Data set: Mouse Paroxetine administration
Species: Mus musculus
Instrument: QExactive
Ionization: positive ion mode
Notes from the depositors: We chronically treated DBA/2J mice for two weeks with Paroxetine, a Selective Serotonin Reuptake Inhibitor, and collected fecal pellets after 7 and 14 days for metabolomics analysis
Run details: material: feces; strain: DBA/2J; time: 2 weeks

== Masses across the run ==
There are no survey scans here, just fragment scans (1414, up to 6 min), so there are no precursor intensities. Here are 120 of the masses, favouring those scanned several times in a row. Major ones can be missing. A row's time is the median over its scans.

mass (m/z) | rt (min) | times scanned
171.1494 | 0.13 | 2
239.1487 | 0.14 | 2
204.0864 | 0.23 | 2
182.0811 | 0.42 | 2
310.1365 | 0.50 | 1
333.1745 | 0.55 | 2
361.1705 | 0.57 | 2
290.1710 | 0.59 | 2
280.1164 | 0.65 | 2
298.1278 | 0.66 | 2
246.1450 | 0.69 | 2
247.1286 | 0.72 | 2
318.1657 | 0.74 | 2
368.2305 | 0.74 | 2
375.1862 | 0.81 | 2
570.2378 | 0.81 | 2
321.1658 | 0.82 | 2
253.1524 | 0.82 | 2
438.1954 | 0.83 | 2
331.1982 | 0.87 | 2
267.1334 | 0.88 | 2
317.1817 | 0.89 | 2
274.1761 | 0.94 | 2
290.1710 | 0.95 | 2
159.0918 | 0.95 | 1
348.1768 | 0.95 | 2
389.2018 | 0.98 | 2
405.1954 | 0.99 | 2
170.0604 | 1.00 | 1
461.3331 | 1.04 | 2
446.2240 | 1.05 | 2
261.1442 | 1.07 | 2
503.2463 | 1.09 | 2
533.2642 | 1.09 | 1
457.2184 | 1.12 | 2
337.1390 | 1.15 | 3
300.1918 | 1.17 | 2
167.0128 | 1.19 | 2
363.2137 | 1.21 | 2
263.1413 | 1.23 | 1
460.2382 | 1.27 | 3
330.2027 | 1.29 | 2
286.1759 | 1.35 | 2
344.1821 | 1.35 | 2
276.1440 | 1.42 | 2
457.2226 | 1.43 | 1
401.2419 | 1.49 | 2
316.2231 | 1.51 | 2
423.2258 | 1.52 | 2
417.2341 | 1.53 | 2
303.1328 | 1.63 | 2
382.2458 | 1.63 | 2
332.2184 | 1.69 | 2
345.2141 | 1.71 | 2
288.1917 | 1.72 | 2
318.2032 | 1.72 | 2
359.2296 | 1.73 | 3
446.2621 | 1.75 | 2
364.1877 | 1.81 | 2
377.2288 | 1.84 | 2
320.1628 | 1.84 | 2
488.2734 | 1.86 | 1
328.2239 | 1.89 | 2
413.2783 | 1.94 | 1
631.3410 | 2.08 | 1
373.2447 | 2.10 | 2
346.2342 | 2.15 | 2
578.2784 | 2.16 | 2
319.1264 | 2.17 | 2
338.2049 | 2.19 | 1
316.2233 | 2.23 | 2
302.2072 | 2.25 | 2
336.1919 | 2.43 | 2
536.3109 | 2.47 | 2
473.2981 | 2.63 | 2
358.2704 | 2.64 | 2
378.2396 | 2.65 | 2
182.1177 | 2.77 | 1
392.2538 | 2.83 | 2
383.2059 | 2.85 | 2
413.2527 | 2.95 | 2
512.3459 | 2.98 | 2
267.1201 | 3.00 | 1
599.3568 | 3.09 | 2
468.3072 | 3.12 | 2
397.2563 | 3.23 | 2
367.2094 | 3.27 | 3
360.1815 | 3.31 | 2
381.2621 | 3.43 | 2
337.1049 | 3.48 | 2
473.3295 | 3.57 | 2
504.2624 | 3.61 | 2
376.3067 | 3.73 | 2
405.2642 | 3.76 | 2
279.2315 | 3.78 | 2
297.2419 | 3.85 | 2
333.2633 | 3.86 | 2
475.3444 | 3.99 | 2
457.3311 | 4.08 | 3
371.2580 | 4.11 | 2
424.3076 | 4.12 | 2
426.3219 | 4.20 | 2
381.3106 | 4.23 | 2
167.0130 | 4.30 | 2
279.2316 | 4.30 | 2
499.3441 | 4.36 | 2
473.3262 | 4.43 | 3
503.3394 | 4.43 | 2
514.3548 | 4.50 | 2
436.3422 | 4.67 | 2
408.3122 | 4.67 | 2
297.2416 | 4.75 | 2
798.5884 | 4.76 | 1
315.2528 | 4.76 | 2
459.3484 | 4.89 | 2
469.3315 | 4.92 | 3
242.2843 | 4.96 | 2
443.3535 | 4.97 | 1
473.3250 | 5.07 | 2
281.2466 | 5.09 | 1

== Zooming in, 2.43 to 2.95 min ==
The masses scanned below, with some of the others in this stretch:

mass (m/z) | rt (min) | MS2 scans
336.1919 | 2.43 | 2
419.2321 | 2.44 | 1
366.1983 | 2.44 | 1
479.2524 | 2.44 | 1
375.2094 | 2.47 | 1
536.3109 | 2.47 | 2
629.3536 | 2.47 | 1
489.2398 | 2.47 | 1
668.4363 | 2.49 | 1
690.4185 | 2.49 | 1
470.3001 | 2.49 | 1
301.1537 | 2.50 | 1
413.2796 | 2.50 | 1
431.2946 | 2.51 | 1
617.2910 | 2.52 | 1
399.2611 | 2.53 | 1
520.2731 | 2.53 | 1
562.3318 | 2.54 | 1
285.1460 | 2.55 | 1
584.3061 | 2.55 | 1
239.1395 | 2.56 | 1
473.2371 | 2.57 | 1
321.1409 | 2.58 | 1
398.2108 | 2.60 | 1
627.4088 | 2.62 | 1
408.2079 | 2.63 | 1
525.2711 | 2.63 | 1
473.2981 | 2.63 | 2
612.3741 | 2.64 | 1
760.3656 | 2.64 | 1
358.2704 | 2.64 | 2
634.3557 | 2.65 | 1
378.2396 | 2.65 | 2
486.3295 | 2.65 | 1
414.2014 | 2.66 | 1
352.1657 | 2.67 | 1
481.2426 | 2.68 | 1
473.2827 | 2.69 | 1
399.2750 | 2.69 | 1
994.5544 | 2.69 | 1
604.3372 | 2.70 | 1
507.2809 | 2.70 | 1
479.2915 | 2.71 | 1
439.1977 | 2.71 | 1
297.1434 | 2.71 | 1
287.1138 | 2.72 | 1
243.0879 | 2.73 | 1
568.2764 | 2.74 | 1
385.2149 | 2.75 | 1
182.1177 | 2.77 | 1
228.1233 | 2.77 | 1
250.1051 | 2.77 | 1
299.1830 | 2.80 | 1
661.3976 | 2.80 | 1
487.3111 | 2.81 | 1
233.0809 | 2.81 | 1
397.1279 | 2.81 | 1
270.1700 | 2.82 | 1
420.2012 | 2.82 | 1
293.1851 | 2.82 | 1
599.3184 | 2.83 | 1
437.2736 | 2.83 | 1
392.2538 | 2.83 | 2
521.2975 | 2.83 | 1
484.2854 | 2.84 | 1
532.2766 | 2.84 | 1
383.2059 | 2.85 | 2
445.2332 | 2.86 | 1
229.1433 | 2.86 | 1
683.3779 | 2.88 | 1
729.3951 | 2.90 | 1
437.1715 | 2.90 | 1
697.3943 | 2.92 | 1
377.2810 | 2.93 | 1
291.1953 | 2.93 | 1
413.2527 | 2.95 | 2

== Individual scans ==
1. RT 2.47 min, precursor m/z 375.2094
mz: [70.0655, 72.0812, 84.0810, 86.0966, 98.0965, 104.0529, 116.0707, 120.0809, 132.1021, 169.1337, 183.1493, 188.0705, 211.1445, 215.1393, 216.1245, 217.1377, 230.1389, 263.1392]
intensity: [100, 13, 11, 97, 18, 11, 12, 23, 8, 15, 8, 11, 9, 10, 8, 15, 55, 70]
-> Small ions: 116.0707 C5H10NO2+, 98.0965 C6H12N+, 86.0966 C5H12N+, 84.0810 C5H10N+, 72.0812 C4H10N+, 70.0655 C4H8N+.

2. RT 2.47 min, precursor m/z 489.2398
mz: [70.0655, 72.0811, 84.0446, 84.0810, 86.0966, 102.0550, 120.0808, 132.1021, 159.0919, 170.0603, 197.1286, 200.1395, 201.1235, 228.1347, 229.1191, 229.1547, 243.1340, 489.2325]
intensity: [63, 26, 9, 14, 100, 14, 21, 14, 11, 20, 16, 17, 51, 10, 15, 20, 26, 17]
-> Small ions: 159.0919 C10H11N2+, 102.0550 C4H8NO2+, 86.0966 C5H12N+, 84.0810 C5H10N+, 84.0446 C4H6NO+, 72.0811 C4H10N+, 70.0655 C4H8N+.

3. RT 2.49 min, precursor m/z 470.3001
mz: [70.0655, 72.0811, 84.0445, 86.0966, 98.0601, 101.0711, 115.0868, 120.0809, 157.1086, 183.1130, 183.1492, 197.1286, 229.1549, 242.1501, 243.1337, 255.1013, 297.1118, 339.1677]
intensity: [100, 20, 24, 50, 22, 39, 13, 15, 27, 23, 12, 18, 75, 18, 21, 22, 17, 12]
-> C22H40N5O6+; most likely C22H39N5O6 as [M+H]+. No structure assigned. (p = 0.83).
Annotated peaks:
- 339.1677: C15H23N4O5+ (loss of C7H17NO)
- 255.1013: C16H15O3+
- 243.1337: C11H19N2O4+
- 242.1501: C11H20N3O3+
- 229.1549: C11H21N2O3+
- 197.1286: C10H17N2O2+
- 183.1492: C10H19N2O+
- 183.1130: C9H15N2O2+
- 157.1086: C6H13N4O+
- 115.0868: C5H11N2O+
- 101.0711: C4H9N2O+
- 98.0601: C5H8NO+
- 86.0966: C5H12N+
- 84.0445: C4H6NO+
- 72.0811: C4H10N+
- 70.0655: C4H8N+

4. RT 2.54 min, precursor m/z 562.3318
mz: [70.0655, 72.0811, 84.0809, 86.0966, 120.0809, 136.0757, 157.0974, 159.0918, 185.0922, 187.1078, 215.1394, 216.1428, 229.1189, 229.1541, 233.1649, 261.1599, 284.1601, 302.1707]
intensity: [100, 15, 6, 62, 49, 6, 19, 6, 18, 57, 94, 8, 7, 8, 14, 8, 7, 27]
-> Small ions: 159.0918 C10H11N2+, 86.0966 C5H12N+, 84.0809 C5H10N+, 72.0811 C4H10N+, 70.0655 C4H8N+.

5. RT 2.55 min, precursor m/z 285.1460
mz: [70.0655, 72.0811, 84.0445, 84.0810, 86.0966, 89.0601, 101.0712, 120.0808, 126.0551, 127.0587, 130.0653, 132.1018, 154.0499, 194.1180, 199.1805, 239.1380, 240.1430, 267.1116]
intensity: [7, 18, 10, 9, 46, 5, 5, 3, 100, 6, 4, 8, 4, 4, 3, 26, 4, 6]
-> Small ions: 86.0966 C5H12N+, 84.0810 C5H10N+, 84.0445 C4H6NO+, 72.0811 C4H10N+, 70.0655 C4H8N+. Ranked ion formulas (unconfirmed): C13H21N2O5+ 0.45.

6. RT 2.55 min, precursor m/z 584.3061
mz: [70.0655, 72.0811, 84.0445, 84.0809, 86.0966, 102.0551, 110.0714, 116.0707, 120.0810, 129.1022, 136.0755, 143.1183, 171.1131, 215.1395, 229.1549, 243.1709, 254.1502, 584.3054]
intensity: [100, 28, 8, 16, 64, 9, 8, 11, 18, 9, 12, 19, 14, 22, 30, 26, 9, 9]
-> Small ions: 116.0707 C5H10NO2+, 102.0551 C4H8NO2+, 86.0966 C5H12N+, 84.0809 C5H10N+, 84.0445 C4H6NO+, 72.0811 C4H10N+, 70.0655 C4H8N+.

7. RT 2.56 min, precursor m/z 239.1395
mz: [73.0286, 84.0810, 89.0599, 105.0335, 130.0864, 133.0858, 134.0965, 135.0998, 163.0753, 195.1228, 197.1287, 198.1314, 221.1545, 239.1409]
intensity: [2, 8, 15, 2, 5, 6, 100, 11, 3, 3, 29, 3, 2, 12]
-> Tentative composition C12H19N2O3+. (p = 0.72).
Annotated peaks:
- 239.1409: precursor
- 197.1287: C10H17N2O2+ (loss of C2H2O)
- 134.0965: C9H12N+ (loss of C3H7NO3)
- 130.0864: C6H12NO2+ (loss of C6H7NO)
- 84.0810: C5H10N+ (loss of C7H9NO3)
Ranked candidates for C12H18N2O3 [M+H]+:
- CC(=O)NC(CCCCn1cccc1)C(=O)O (in silico): 0.17
- not listed: 0.83

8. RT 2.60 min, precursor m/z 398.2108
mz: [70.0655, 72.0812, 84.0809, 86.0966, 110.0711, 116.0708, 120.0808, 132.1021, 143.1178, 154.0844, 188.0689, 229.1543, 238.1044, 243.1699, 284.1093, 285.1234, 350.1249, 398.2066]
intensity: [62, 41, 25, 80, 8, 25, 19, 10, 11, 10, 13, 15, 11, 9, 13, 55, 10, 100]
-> Small ions: 116.0708 C5H10NO2+, 110.0711 C5H8N3+, 86.0966 C5H12N+, 84.0809 C5H10N+, 72.0812 C4H10N+, 70.0655 C4H8N+.

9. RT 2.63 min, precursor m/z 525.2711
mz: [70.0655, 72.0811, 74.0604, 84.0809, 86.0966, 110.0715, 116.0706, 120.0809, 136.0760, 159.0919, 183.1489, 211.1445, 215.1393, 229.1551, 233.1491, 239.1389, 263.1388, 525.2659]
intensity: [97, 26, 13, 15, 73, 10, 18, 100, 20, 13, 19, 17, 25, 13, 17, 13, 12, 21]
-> Small ions: 159.0919 C10H11N2+, 116.0706 C5H10NO2+, 86.0966 C5H12N+, 84.0809 C5H10N+, 74.0604 C3H8NO+, 72.0811 C4H10N+, 70.0655 C4H8N+.

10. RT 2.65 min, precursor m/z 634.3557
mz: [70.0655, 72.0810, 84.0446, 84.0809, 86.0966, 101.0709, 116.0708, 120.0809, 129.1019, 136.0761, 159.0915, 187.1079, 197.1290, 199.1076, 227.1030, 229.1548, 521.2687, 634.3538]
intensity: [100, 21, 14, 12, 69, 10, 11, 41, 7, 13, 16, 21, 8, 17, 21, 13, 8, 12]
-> Small ions: 159.0915 C10H11N2+, 116.0708 C5H10NO2+, 101.0709 C4H9N2O+, 86.0966 C5H12N+, 84.0809 C5H10N+, 84.0446 C4H6NO+, 72.0810 C4H10N+, 70.0655 C4H8N+.

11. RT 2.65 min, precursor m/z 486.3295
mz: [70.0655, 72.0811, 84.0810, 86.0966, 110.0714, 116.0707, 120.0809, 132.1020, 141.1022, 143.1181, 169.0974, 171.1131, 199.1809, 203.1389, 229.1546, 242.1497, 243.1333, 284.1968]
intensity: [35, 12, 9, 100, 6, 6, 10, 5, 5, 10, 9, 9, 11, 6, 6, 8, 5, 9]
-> C23H44N5O6+; most likely C23H43N5O6 as [M+H]+. No structure assigned. (p = 0.87).
Annotated peaks:
- 284.1968: C14H26N3O3+
- 243.1333: C11H19N2O4+
- 242.1497: C11H20N3O3+
- 229.1546: C11H21N2O3+
- 203.1389: C9H19N2O3+
- 199.1809: C11H23N2O+
- 171.1131: C8H15N2O2+
- 169.0974: C8H13N2O2+
- 143.1181: C7H15N2O+
- 141.1022: C7H13N2O+
- 132.1020: C6H14NO2+
- 116.0707: C5H10NO2+
- 110.0714: C5H8N3+
- 86.0966: C5H12N+
- 84.0810: C5H10N+
- 72.0811: C4H10N+
- 70.0655: C4H8N+

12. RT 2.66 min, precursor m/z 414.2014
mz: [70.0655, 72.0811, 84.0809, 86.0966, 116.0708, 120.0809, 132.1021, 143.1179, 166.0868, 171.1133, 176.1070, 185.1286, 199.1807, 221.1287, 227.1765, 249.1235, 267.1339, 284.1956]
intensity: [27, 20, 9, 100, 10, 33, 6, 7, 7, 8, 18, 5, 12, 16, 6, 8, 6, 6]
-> Tentatively Phe-Thr-Phe, CC(O)C(NC(=O)C(N)Cc1ccccc1)C(=O)NC(Cc1ccccc1)C(=O)O or a related isomer (C22H27N3O5, [M+H]+). (p = 0.52).
Annotated peaks:
- 267.1339: C13H19N2O4+ (loss of C9H9NO)
- 249.1235: C13H17N2O3+ (loss of C9H11NO2)
- 227.1765: C12H23N2O2+ (loss of C10H5NO3)
- 221.1287: C12H17N2O2+ (loss of C10H11NO3)
- 185.1286: C9H17N2O2+
- 176.1070: C11H14NO+
- 171.1133: C8H15N2O2+
- 166.0868: C9H12NO2+
- 143.1179: C7H15N2O+
- 132.1021: C6H14NO2+
- 116.0708: C5H10NO2+
- 86.0966: C5H12N+
- 84.0809: C5H10N+
- 72.0811: C4H10N+
- 70.0655: C4H8N+
Ranked candidates for C22H27N3O5 [M+H]+:
- Phe-Thr-Phe, CC(O)C(NC(=O)C(N)Cc1ccccc1)C(=O)NC(Cc1ccccc1)C(=O)O: 0.11
- Thr-Phe-Phe, CC(O)C(N)C(=O)NC(Cc1ccccc1)C(=O)NC(Cc1ccccc1)C(=O)O: 0.03
- not listed: 0.86

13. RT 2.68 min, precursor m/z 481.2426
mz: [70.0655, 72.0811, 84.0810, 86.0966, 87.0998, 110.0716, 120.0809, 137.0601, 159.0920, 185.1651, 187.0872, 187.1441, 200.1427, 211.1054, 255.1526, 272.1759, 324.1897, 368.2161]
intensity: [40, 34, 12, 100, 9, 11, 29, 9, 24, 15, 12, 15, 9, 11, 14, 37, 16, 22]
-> Tentatively CCC(C)C(NC(=O)C(N)Cc1c[nH]c2ccccc12)C(=O)NC(Cc1ccc(O)cc1)C(=O)O or a related isomer (C26H32N4O5, [M+H]+). (p = 0.52).
Annotated peaks:
- 272.1759: C16H22N3O+
- 200.1427: C14H18N+
- 187.1441: C9H19N2O2+
- 187.0872: C11H11N2O+
- 185.1651: C10H21N2O+
- 159.0920: C10H11N2+
- 137.0601: C8H9O2+
- 110.0716: C5H8N3+
- 86.0966: C5H12N+
- 84.0810: C5H10N+
- 72.0811: C4H10N+
- 70.0655: C4H8N+
Ranked candidates for C26H32N4O5 [M+H]+:
- CCC(C)C(NC(=O)C(N)Cc1c[nH]c2ccccc12)C(=O)NC(Cc1ccc(O)cc1)C(=O)O: 0.09
- CC(C)CC(N)C(=O)NC(Cc1c[nH]c2ccccc12)C(=O)NC(Cc1ccc(O)cc1)C(=O)O: 0.04
- not listed: 0.87

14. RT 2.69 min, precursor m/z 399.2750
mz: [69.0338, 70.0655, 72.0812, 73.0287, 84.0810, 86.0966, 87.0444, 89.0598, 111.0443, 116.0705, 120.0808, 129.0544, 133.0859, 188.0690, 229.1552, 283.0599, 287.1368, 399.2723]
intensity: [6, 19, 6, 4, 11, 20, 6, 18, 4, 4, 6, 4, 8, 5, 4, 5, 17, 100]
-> Small ions: 116.0705 C5H10NO2+, 89.0598 C4H9O2+, 87.0444 C4H7O2+, 86.0966 C5H12N+, 84.0810 C5H10N+, 73.0287 C3H5O2+, 72.0812 C4H10N+, 70.0655 C4H8N+.

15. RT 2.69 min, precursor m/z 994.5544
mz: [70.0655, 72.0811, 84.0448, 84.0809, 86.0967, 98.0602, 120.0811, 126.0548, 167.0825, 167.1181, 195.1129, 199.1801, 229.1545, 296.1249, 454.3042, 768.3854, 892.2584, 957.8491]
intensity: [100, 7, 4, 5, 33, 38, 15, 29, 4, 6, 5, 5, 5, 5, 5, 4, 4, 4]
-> Small ions: 86.0967 C5H12N+, 72.0811 C4H10N+, 70.0655 C4H8N+.

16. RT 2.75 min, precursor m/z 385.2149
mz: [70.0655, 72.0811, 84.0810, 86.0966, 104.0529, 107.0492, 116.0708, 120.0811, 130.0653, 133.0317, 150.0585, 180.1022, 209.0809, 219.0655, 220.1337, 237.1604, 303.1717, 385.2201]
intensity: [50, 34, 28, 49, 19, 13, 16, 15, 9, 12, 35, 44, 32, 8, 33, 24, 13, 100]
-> Small ions: 130.0653 C9H8N+, 116.0708 C5H10NO2+, 86.0966 C5H12N+, 84.0810 C5H10N+, 72.0811 C4H10N+, 70.0655 C4H8N+. Ranked ion formulas (unconfirmed): C19H33N2O4S+ 0.23.

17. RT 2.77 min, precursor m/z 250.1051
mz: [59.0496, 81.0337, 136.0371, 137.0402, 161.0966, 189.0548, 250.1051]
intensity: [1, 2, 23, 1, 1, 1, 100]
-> C11H17NNaO4+; most likely C11H17NO4 as [M+Na]+. No structure assigned. (p = 0.92).
Annotated peaks:
- 250.1051: precursor
- 136.0371: C5H7NNaO2+ (loss of C6H10O2)
- 81.0337: C5H5O+ (loss of C6H12NNaO3)
- 59.0496: C3H7O+ (loss of C8H10NNaO3)

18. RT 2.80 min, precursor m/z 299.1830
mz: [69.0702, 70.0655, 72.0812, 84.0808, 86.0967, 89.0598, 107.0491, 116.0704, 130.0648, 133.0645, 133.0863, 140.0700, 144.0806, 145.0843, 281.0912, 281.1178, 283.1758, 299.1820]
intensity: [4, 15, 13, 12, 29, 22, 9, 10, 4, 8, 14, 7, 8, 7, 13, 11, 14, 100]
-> Small ions: 144.0806 C10H10N+, 130.0648 C9H8N+, 89.0598 C4H9O2+, 86.0967 C5H12N+, 84.0808 C5H10N+, 72.0812 C4H10N+, 70.0655 C4H8N+, 69.0702 C5H9+.

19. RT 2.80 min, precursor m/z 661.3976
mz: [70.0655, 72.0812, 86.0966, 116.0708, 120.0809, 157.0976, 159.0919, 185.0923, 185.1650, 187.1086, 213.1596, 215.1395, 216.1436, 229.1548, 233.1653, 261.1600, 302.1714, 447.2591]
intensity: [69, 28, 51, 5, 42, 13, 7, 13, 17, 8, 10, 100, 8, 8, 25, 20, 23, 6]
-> C33H53N6O8+; most likely C33H52N6O8 as [M+H]+. No structure assigned. (p = 0.98).
Annotated peaks:
- 302.1714: C13H24N3O5+
- 261.1600: C15H21N2O2+
- 233.1653: C14H21N2O+
- 229.1548: C11H21N2O3+
- 215.1395: C10H19N2O3+
- 213.1596: C11H21N2O2+
- 187.1086: C8H15N2O3+
- 185.1650: C10H21N2O+
- 185.0923: C8H13N2O3+
- 159.0919: C10H11N2+
- 157.0976: C7H13N2O2+
- 116.0708: C5H10NO2+
- 86.0966: C5H12N+
- 72.0812: C4H10N+
- 70.0655: C4H8N+
Ranked candidates for C33H52N6O8 [M+H]+:
- CC(C)CC(NC(=O)C(N)Cc1ccccc1)C(=O)NC(C(=O)NC(CO)C(=O)N1CCCC1C(=O)NC(C(=O)O)C(C)C)C(C)C (in silico): 0.14
- not listed: 0.86

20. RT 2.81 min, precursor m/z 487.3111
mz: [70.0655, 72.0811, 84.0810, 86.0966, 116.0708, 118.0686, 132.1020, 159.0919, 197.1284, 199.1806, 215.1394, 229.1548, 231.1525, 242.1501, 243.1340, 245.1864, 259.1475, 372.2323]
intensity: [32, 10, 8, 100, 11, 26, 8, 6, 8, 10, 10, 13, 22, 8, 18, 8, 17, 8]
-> C23H43N4O7+; most likely C23H42N4O7 as [M+H]+. No structure assigned. (p = 0.90).
Annotated peaks:
- 259.1475: C20H19+
- 245.1864: C12H25N2O3+
- 243.1340: C11H19N2O4+
- 242.1501: C11H20N3O3+
- 229.1548: C11H21N2O3+
- 215.1394: C10H19N2O3+
- 199.1806: C11H23N2O+
- 197.1284: C10H17N2O2+
- 159.0919: C10H11N2+
- 132.1020: C6H14NO2+
- 116.0708: C5H10NO2+
- 86.0966: C5H12N+
- 84.0810: C5H10N+
- 72.0811: C4H10N+
- 70.0655: C4H8N+

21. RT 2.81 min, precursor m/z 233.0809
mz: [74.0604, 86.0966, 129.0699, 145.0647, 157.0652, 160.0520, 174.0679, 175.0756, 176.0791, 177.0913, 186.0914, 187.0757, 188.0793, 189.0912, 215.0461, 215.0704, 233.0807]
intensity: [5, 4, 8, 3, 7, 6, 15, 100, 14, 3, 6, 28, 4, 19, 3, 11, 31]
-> The ion is C13H13O4+. (p = 1.00).
Annotated peaks:
- 233.0807: precursor
- 215.0704: C13H11O3+ (loss of H2O)
- 189.0912: C12H13O2+ (loss of CO2)
- 187.0757: C12H11O2+ (loss of CH2O2)
- 175.0756: C11H11O2+ (loss of C2H2O2)
- 174.0679: C11H10O2+•
- 157.0652: C11H9O+ (loss of C2H4O3)
- 129.0699: C10H9+ (loss of C3H4O4)

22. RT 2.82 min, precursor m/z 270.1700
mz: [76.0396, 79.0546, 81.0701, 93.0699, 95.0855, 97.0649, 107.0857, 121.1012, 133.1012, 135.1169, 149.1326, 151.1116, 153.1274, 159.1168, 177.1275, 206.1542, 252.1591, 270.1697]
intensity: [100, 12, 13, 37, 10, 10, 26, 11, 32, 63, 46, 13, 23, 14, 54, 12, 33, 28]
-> C14H24NO4+; most likely C14H23NO4 as [M+H]+. No structure assigned. (p = 0.71).
Annotated peaks:
- 270.1697: precursor
- 252.1591: C14H22NO3+ (loss of H2O)
- 206.1542: C13H20NO+ (loss of CH2O2 + H2O)
- 177.1275: C12H17O+ (loss of C2H7NO3)
- 159.1168: C12H15+
- 153.1274: C10H17O+ (loss of C4H7NO3)
- 151.1116: C10H15O+ (loss of C4H9NO3)
- 149.1326: C11H17+ (loss of C3H7NO4)
- 135.1169: C10H15+ (loss of C4H9NO4)
- 133.1012: C10H13+ (loss of C4H11NO4)
- 121.1012: C9H13+ (loss of C5H11NO4)
- 107.0857: C8H11+ (loss of C6H13NO4)
- 97.0649: C6H9O+ (loss of C8H15NO3)
- 95.0855: C7H11+ (loss of C7H13NO4)
- 93.0699: C7H9+ (loss of C7H15NO4)
- 81.0701: C6H9+ (loss of C8H15NO4)
- 79.0546: C6H7+ (loss of C8H17NO4)
- 76.0396: C2H6NO2+ (loss of C12H18O2)
Ranked candidates for C14H23NO4 [M+H]+:
- CCCCCC1C(=O)CCC1CC(=O)NCC(=O)O (in silico): 0.12
- not listed: 0.88

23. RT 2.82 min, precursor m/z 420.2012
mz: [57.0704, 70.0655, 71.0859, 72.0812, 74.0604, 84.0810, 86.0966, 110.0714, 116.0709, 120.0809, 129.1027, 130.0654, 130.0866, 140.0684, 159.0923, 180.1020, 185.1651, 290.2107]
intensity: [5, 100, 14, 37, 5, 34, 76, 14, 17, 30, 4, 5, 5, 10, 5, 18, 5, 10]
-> Tentative composition C22H30NO7+. This spectrum alone may not be enough to confirm it. (p = 0.67).
Annotated peaks:
- 290.2107: C18H28NO2+ (loss of C4H2O5)
- 180.1020: C10H14NO2+
- 130.0866: C6H12NO2+
- 130.0654: C9H8N+
- 116.0709: C5H10NO2+
- 86.0966: C5H12N+
- 84.0810: C5H10N+
- 74.0604: C3H8NO+
- 72.0812: C4H10N+
- 71.0859: C5H11+
- 70.0655: C4H8N+
- 57.0704: C4H9+
Ranked candidates for C22H29NO7 [M+H]+:
- O=C(O)C1OC(Oc2ccc3c(c2)C24CCCCC2C(C3)NCC4)C(O)C(O)C1O: 0.32
- O=C(O)C1OC(Oc2ccc3c(c2)C24CCNC(CC2)CC4CC3)C(O)C(O)C1O: 0.04
- not listed: 0.64

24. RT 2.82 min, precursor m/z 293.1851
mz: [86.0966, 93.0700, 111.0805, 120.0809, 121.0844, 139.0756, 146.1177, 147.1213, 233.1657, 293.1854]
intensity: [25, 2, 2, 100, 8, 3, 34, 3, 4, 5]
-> C16H25N2O3+; most likely C16H24N2O3 as [M+H]+. No structure assigned. (p = 0.98).
Annotated peaks:
- 293.1854: precursor
- 146.1177: C7H16NO2+ (loss of C9H9NO)
- 86.0966: C5H12N+
Ranked candidates for C16H24N2O3 [M+H]+:
- COC(=O)C(CC(C)C)NC(=O)C(N)Cc1ccccc1: 0.46
- COC(=O)C(Cc1ccccc1)NC(=O)C(N)CC(C)C: 0.07
- CCC(C)C(NC(=O)C(N)Cc1ccccc1)C(=O)OC (in silico): 0.03
- not listed: 0.44

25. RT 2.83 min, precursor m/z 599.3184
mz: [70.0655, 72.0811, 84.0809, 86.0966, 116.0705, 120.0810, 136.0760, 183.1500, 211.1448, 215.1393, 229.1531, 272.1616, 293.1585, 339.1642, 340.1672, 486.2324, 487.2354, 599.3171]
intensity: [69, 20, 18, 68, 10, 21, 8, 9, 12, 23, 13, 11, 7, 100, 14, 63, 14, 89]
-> C28H44N6NaO7+; most likely C28H44N6O7 as [M+Na]+. No structure assigned. (p = 0.95).
Annotated peaks:
- 599.3171: precursor
- 229.1531: C9H22N2NaO3+
- 215.1393: C10H19N2O3+
- 183.1500: C10H19N2O+
- 136.0760: C8H10NO+
- 116.0705: C5H10NO2+
- 86.0966: C5H12N+
- 84.0809: C5H10N+
- 72.0811: C4H10N+
- 70.0655: C4H8N+

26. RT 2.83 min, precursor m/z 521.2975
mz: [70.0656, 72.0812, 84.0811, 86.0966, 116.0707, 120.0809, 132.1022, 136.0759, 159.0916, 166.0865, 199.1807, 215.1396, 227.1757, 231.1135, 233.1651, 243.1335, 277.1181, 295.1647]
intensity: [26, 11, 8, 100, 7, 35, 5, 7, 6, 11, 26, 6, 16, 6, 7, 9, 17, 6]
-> C26H41N4O7+; most likely C26H40N4O7 as [M+H]+. No structure assigned. (p = 0.90).
Annotated peaks:
- 295.1647: C15H23N2O4+
- 277.1181: C14H17N2O4+
- 243.1335: C11H19N2O4+
- 233.1651: C14H21N2O+
- 231.1135: C13H15N2O2+
- 227.1757: C12H23N2O2+
- 215.1396: C10H19N2O3+
- 199.1807: C11H23N2O+
- 166.0865: C9H12NO2+
- 159.0916: C10H11N2+
- 136.0759: C8H10NO+
- 132.1022: C6H14NO2+
- 116.0707: C5H10NO2+
- 86.0966: C5H12N+
- 84.0811: C5H10N+
- 72.0812: C4H10N+
- 70.0656: C4H8N+

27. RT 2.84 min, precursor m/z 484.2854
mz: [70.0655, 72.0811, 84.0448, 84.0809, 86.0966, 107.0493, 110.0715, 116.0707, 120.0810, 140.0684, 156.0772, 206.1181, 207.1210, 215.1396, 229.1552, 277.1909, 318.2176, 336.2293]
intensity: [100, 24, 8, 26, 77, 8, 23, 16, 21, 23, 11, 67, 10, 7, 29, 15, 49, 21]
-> Small ions: 116.0707 C5H10NO2+, 86.0966 C5H12N+, 84.0809 C5H10N+, 84.0448 C4H6NO+, 72.0811 C4H10N+, 70.0655 C4H8N+.

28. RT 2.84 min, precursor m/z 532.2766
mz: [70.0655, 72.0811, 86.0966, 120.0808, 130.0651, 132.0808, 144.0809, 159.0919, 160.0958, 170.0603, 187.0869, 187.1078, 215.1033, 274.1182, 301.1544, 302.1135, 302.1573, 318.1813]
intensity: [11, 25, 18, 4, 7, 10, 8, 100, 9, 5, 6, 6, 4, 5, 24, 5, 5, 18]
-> C26H38N5O7+; most likely C26H37N5O7 as [M+H]+. No structure assigned. (p = 0.92).
Annotated peaks:
- 318.1813: C17H24N3O3+
- 302.1135: C15H16N3O4+
- 301.1544: C17H21N2O3+
- 274.1182: C14H16N3O3+
- 215.1033: C9H15N2O4+
- 187.1078: C8H15N2O3+
- 187.0869: C11H11N2O+
- 170.0603: C11H8NO+
- 159.0919: C10H11N2+
- 144.0809: C10H10N+
- 132.0808: C9H10N+
- 130.0651: C9H8N+
- 86.0966: C5H12N+
- 72.0811: C4H10N+
- 70.0655: C4H8N+
Ranked candidates for C26H37N5O7 [M+H]+:
- CCC(C)C(NC(=O)C(Cc1c[nH]c2ccccc12)NC(=O)C(CC(=O)O)NC(=O)C(N)C(C)C)C(=O)O (in silico): 0.08
- CC(C)CC(NC(=O)C(Cc1c[nH]c2ccccc12)NC(=O)C(CC(=O)O)NC(=O)C(N)C(C)C)C(=O)O (in silico): 0.04
- not listed: 0.88

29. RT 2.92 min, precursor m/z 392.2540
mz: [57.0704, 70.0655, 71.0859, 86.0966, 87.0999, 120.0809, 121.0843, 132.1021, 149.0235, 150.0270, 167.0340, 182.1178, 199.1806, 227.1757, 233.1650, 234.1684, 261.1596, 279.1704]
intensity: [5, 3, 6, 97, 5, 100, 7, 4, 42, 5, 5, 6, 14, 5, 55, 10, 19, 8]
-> C21H34N3O4+; most likely C21H33N3O4 as [M+H]+. No structure assigned. (p = 0.98).
Annotated peaks:
- 279.1704: C15H23N2O3+ (loss of C6H11NO)
- 261.1596: C15H21N2O2+ (loss of C6H13NO2)
- 233.1650: C14H21N2O+ (loss of C7H13NO3)
- 227.1757: C12H23N2O2+ (loss of C9H11NO2)
- 199.1806: C11H23N2O+ (loss of C10H11NO3)
- 182.1178: C10H16NO2+
- 167.0340: C8H7O4+
- 149.0235: C8H5O3+
- 86.0966: C5H12N+
- 71.0859: C5H11+
- 57.0704: C4H9+
Ranked candidates for C21H33N3O4 [M+H]+:
- Ile-Phe-Ile, CCC(C)C(N)C(=O)NC(Cc1ccccc1)C(=O)NC(C(=O)O)C(C)CC: 0.09
- Leu-Phe-Ile, CCC(C)C(NC(=O)C(Cc1ccccc1)NC(=O)C(N)CC(C)C)C(=O)O: 0.07
- Leu-Phe-Leu, CC(C)CC(N)C(=O)NC(Cc1ccccc1)C(=O)NC(CC(C)C)C(=O)O: 0.05
- Ile-Phe-Leu, CCC(C)C(N)C(=O)NC(Cc1ccccc1)C(=O)NC(CC(C)C)C(=O)O: 0.03
- not listed: 0.76

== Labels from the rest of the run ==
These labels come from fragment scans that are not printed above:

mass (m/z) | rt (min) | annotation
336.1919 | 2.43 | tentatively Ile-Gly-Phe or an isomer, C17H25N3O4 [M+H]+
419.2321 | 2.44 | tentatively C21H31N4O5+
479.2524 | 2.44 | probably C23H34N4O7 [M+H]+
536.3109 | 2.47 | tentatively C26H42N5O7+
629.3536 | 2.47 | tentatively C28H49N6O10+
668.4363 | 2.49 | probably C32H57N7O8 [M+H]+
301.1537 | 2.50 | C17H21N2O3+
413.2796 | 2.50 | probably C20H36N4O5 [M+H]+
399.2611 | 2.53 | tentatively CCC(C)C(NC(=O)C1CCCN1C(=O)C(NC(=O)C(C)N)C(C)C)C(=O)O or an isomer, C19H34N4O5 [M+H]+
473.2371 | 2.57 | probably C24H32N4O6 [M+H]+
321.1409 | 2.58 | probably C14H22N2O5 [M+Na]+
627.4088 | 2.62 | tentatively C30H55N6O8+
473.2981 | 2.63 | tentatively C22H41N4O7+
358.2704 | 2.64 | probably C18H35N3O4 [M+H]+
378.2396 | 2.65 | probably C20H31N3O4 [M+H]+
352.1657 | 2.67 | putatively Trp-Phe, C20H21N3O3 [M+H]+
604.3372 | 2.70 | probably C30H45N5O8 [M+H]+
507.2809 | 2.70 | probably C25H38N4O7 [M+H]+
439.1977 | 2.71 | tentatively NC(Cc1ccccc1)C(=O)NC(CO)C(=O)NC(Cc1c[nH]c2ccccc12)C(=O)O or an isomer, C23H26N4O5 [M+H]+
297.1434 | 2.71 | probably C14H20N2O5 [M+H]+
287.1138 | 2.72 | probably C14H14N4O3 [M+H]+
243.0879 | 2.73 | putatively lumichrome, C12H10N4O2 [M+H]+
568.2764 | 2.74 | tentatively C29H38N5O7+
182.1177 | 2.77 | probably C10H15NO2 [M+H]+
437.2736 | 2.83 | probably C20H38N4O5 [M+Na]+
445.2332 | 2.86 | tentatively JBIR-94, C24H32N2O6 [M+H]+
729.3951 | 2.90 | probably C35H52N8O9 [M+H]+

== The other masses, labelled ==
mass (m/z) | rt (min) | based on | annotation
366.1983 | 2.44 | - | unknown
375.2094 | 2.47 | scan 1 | unknown
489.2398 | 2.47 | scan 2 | unknown
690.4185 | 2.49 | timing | probably [M+Na]+ of the molecule that gives 668.4363 (C32H57N7O8)
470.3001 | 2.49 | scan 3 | probably C22H39N5O6 [M+H]+
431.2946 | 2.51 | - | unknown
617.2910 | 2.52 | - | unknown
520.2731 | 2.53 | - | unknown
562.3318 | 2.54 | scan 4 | unknown
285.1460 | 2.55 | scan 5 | unknown
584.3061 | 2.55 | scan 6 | unknown
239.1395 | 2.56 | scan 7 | tentatively C12H19N2O3+
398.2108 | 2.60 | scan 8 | unknown
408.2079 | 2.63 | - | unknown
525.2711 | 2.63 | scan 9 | unknown
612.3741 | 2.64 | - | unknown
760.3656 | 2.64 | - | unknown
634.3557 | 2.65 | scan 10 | unknown
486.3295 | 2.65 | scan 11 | probably C23H43N5O6 [M+H]+
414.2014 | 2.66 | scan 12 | tentatively Phe-Thr-Phe or an isomer, C22H27N3O5 [M+H]+
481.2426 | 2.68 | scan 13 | tentatively CCC(C)C(NC(=O)C(N)Cc1c[nH]c2ccccc12)C(=O)NC(Cc1ccc(O)cc1)C(=O)O or an isomer, C26H32N4O5 [M+H]+
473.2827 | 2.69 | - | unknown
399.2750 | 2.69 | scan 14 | unknown
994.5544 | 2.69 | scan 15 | unknown
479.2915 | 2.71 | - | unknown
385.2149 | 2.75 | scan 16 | unknown
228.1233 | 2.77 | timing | probably [M+H]+ of the molecule that gives 250.1051 (C11H17NO4)
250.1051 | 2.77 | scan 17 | probably C11H17NO4 [M+Na]+
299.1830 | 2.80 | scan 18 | unknown
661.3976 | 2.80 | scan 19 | probably C33H52N6O8 [M+H]+
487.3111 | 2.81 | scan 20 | probably C23H42N4O7 [M+H]+
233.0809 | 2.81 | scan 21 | C13H13O4+
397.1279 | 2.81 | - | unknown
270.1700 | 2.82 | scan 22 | probably C14H23NO4 [M+H]+
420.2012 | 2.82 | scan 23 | tentatively C22H30NO7+
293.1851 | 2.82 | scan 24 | probably C16H24N2O3 [M+H]+
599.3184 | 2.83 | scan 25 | probably C28H44N6O7 [M+Na]+
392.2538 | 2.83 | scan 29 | probably C21H33N3O4 [M+H]+
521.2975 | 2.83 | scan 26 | probably C26H40N4O7 [M+H]+
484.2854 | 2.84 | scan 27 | unknown
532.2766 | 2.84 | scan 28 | probably C26H37N5O7 [M+H]+
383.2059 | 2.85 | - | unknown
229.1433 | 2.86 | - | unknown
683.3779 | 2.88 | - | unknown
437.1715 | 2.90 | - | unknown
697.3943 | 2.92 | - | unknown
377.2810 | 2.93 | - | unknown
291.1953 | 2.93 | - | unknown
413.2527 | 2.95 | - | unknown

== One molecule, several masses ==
- At 2.49 min, 2 masses probably come from one molecule, C32H57N7O8: 668.4363 [M+H]+ and 690.4185 [M+Na]+.
- At 2.77 min, 2 masses probably come from one molecule, C11H17NO4: 250.1051 [M+Na]+ and 228.1233 [M+H]+.